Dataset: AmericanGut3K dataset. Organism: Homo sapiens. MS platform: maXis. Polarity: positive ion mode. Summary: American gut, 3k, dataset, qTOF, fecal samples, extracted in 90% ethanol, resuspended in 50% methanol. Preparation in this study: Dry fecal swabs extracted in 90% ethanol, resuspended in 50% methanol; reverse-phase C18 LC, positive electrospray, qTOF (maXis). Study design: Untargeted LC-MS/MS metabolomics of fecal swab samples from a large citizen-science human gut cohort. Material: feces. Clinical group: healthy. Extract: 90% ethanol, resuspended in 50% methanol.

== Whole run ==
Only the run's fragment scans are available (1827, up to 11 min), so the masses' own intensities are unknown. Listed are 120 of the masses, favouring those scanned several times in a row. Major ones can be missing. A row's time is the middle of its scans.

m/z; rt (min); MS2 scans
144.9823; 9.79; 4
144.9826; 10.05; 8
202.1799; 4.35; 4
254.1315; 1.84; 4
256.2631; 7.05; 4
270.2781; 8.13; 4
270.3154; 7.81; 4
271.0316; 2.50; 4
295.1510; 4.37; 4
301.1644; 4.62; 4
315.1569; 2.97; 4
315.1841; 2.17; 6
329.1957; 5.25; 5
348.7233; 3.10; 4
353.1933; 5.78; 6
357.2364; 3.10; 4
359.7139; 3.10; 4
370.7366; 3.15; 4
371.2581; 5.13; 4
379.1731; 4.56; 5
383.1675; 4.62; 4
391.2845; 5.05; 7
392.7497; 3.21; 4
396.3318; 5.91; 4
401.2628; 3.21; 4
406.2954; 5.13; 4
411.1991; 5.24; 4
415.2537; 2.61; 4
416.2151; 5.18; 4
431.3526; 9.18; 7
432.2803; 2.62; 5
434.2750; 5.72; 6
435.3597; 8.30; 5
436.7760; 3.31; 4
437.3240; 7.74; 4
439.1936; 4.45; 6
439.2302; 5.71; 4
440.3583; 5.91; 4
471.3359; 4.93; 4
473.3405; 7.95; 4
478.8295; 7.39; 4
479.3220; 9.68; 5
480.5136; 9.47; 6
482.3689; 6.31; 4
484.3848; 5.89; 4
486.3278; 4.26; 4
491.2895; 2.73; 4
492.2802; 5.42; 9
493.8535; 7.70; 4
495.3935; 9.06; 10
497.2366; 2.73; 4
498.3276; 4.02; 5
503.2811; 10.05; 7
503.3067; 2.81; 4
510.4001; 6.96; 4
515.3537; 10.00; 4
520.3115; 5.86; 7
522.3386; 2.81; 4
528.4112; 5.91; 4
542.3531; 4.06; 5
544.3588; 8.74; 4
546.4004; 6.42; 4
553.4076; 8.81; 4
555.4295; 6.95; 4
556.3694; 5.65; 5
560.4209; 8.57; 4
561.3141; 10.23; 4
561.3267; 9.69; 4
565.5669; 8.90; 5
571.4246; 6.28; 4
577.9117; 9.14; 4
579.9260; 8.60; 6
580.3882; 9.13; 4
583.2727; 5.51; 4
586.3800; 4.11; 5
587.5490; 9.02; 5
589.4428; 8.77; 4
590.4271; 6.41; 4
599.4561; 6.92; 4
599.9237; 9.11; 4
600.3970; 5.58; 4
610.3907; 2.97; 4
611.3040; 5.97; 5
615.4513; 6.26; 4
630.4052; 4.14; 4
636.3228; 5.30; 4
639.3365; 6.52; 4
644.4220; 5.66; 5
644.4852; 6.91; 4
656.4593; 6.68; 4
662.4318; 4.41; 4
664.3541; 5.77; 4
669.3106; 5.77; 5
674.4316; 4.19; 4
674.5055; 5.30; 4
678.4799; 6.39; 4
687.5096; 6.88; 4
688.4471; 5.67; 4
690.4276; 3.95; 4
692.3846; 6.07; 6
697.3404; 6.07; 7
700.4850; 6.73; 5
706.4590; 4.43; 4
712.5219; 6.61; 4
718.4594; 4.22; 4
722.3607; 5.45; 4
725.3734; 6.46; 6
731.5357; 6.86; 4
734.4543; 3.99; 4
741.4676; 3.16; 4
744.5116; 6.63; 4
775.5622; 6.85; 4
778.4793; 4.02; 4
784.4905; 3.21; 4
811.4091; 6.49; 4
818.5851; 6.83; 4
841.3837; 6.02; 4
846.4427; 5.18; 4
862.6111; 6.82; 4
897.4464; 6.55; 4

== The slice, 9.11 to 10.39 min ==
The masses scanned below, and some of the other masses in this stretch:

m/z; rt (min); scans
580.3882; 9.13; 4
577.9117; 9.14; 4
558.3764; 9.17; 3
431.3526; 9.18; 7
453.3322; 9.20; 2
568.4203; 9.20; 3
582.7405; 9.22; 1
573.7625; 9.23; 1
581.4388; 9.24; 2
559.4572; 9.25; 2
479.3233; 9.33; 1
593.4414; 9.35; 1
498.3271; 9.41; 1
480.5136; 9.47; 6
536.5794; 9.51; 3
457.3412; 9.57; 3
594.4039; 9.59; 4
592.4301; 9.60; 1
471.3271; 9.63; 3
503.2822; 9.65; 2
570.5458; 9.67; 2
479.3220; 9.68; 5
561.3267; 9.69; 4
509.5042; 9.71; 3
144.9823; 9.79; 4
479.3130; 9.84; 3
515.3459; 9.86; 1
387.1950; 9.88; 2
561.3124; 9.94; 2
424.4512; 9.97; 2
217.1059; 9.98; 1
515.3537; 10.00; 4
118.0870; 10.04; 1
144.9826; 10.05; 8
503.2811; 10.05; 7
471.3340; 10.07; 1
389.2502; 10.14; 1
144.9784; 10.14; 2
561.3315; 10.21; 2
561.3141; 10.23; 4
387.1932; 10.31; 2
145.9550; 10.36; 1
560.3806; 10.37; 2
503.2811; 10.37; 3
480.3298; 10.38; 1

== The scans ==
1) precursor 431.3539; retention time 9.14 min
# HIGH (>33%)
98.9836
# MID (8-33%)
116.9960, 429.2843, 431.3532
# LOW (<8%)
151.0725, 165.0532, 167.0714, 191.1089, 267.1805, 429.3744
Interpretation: Ion formula probably C28H47O3+. This scan alone may not settle the call. Much of the strong signal is not assigned to this ion.

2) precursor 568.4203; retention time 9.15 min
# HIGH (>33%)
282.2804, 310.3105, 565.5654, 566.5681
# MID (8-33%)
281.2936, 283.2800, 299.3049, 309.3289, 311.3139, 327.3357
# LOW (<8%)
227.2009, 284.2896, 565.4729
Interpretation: Ion formula probably C32H58NO7+. This scan alone may not settle the call. Much of the strong signal is not assigned to this ion.

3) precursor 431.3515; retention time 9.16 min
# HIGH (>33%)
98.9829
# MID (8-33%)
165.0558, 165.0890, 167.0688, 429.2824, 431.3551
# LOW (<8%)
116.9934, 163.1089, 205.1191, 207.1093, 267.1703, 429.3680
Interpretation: Ion formula probably C28H47O3+. This scan alone may not settle the call. Much of the strong signal is not assigned to this ion.

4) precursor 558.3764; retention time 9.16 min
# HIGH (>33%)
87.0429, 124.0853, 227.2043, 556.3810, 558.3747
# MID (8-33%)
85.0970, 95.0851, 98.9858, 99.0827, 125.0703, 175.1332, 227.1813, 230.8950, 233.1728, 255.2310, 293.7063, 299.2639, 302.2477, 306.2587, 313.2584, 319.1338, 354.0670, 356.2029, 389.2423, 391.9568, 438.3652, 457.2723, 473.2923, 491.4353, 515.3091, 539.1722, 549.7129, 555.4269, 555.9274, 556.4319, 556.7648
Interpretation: Small ions: 95.0851 C7H11+, 87.0429 C4H7O2+. Formula: undetermined. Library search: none.

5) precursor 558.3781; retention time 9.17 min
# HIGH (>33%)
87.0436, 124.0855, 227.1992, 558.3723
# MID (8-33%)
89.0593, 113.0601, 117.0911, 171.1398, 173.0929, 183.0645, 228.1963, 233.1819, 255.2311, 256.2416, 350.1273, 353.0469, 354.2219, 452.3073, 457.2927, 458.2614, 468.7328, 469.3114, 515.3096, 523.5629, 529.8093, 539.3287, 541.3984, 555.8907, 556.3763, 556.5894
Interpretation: Small ions: 117.0911 C6H13O2+, 113.0601 C6H9O2+, 89.0593 C4H9O2+, 87.0436 C4H7O2+. Formula: undetermined. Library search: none.

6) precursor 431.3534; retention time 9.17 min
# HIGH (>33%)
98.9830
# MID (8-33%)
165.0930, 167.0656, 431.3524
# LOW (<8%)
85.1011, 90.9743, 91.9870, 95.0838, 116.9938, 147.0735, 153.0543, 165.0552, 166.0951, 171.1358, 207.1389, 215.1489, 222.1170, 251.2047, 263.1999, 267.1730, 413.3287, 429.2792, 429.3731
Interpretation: Ion formula probably C28H47O3+. This scan alone may not settle the call. Much of the strong signal is not assigned to this ion.

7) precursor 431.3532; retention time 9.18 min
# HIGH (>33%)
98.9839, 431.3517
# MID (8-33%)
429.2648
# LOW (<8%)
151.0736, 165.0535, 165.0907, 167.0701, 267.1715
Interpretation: Ion formula probably C28H47O3+. This scan alone may not settle the call. Much of the strong signal is not assigned to this ion.

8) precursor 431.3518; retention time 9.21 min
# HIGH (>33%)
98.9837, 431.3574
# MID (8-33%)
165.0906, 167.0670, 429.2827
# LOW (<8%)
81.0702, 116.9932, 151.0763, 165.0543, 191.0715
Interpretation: Ion formula C28H47O3+; adduct and structure open. This scan alone may not settle the call. Much of the strong signal is not assigned to this ion.

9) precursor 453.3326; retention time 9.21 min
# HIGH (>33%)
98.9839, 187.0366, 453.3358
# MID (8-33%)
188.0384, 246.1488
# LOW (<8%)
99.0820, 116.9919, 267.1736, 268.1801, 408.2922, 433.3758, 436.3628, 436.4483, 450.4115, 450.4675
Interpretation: Ion formula probably C23H50O6P+. This scan alone may not settle the call. Estimated probability 0.76.
Structure candidates for C23H49O6P [M+H]+, most likely first:
  2,3-dihydroxypropyl icosyl hydrogen phosphate, CCCCCCCCCCCCCCCCCCCCOP(=O)(O)OCC(O)CO: 8%
  CC(C)(CCCCCO)CCCCOCCCCC(C)(C)CCCCOP(=O)(O)O: 3%
  none of these: 89%
Peaks:
  98.9839 H4O4P+
  187.0366 C4H12O6P+
  453.3358 C23H50O6P+ (precursor)

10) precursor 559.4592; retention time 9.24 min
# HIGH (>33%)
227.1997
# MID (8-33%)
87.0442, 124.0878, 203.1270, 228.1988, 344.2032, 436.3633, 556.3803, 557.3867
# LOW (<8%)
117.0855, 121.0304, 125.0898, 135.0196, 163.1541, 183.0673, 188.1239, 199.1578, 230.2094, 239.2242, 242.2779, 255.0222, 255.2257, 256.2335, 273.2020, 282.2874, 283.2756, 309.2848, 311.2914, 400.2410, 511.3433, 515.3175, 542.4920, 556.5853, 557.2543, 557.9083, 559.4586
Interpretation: Ion formula probably C32H63O7+. This scan alone may not settle the call. Estimated probability 0.81.
Structure candidates for C32H62O7 [M+H]+, most likely first:
  CCCCCCCCCCCC(=O)OCCOCCOCCOCCOC(=O)CCCCCCCCCCC: 14%
  none of these: 86%
Peaks:
  87.0442 C4H7O2+
  203.1270 C10H19O4+
  227.1997 C14H27O2+
  559.4586 C32H63O7+ (precursor)

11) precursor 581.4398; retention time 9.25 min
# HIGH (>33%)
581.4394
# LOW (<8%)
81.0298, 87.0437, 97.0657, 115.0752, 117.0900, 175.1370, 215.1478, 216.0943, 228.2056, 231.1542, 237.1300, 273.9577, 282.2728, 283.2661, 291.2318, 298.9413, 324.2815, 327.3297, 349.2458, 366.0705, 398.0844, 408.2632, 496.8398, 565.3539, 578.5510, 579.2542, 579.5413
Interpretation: Ion formula probably C32H62NaO7+. This scan alone may not settle the call.

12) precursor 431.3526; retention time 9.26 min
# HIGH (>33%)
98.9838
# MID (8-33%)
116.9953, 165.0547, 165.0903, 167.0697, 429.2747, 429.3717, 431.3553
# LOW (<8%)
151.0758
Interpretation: Ion formula probably C28H47O3+. This scan alone may not settle the call. Much of the strong signal is not assigned to this ion.

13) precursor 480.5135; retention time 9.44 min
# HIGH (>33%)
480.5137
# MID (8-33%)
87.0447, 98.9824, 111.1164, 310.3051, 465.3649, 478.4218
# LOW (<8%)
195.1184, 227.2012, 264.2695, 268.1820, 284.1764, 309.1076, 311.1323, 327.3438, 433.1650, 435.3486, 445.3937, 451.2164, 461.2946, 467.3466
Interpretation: Ion formula probably C32H66NO+. This scan alone may not settle the call.

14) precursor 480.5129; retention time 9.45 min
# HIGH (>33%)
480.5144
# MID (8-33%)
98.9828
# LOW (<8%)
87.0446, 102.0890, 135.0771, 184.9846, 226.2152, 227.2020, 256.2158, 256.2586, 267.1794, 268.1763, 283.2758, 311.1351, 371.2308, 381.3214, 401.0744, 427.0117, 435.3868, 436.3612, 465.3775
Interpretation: Ion formula probably C32H66NO+. This scan alone may not settle the call.

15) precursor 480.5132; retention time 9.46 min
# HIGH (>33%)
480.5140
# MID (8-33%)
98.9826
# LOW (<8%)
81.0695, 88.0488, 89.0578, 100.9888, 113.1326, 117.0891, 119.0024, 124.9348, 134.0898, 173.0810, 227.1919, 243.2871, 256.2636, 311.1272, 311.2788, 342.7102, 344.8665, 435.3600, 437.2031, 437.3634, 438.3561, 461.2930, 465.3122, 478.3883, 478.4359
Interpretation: Ion formula probably C32H66NO+. This scan alone may not settle the call.

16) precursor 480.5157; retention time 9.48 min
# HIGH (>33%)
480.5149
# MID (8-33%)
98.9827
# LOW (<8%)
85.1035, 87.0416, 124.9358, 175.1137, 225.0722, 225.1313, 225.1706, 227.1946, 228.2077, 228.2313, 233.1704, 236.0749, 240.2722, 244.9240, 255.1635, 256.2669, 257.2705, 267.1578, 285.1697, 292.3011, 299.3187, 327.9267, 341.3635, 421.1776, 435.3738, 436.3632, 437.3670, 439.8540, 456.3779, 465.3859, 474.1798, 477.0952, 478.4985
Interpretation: Ion formula probably C32H66NO+. This scan alone may not settle the call.

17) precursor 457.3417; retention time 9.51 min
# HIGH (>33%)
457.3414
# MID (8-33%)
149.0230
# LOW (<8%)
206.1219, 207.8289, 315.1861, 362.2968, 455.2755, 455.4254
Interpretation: Ion formula probably C28H45N2O3+. This scan alone may not settle the call.

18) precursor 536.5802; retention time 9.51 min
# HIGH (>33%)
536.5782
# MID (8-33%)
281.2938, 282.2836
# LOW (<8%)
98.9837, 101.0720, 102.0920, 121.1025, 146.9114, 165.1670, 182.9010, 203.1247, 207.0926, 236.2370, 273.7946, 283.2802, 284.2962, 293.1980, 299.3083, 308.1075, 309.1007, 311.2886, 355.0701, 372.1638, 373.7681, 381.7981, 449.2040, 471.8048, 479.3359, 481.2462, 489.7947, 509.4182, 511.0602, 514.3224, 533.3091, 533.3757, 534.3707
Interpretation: Ion formula probably C36H74NO+. This scan alone may not settle the call.

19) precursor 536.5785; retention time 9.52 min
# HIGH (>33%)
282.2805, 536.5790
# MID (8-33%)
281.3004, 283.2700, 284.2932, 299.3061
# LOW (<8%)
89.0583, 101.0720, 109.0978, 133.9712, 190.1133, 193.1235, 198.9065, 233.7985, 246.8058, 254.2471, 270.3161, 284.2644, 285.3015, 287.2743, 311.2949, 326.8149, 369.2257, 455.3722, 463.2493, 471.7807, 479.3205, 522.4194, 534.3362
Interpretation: Ion formula probably C36H74NO+. This scan alone may not settle the call.

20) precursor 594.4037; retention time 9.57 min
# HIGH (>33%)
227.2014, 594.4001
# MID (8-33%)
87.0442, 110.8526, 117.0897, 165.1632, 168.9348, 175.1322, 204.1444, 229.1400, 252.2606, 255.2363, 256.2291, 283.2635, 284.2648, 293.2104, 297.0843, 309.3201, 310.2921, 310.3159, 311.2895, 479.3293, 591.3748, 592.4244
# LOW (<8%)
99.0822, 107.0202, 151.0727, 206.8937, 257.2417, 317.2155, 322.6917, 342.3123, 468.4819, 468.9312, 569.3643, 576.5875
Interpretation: Small ions: 165.1632 C12H21+, 87.0442 C4H7O2+. Formula: undetermined. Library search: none.

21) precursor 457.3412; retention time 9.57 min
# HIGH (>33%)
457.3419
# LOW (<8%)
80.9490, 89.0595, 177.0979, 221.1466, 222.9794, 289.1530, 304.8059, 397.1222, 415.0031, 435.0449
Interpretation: Ion formula probably C28H45N2O3+. This scan alone may not settle the call.

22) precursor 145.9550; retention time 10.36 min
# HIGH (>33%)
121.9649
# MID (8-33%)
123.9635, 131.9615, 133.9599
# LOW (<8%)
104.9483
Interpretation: Likely inorganic or metal-containing ion. Estimated probability 0.80.

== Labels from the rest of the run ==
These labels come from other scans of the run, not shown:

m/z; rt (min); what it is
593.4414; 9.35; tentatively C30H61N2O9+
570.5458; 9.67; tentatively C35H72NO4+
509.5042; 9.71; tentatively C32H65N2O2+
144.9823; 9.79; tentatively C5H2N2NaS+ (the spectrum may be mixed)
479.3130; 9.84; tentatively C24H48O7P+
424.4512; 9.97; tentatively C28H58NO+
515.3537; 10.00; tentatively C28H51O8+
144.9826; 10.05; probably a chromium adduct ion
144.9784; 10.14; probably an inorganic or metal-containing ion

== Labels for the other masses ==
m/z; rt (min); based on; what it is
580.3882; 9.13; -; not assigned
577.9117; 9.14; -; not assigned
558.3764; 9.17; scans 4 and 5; not assigned
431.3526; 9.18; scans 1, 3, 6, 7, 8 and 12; tentatively C28H47O3+ (the spectrum may be mixed)
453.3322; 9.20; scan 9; tentatively C23H50O6P+
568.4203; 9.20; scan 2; tentatively C32H58NO7+ (the spectrum may be mixed)
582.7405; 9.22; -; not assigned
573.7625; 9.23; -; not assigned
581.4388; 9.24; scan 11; tentatively C32H62NaO7+
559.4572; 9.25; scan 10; tentatively C32H63O7+
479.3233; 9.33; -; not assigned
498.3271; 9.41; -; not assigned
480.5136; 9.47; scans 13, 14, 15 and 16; tentatively C32H66NO+
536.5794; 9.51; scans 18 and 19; tentatively C36H74NO+
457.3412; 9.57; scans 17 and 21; tentatively C28H45N2O3+
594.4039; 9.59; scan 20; not assigned
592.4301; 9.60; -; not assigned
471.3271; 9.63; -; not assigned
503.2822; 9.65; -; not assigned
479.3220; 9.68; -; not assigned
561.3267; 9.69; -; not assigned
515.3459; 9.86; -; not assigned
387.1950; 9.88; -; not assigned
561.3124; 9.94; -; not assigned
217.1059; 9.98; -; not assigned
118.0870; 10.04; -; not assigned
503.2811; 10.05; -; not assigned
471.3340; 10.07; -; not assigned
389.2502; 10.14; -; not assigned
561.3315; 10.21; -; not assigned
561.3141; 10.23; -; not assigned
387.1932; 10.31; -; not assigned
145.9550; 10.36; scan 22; probably an inorganic or metal-containing ion
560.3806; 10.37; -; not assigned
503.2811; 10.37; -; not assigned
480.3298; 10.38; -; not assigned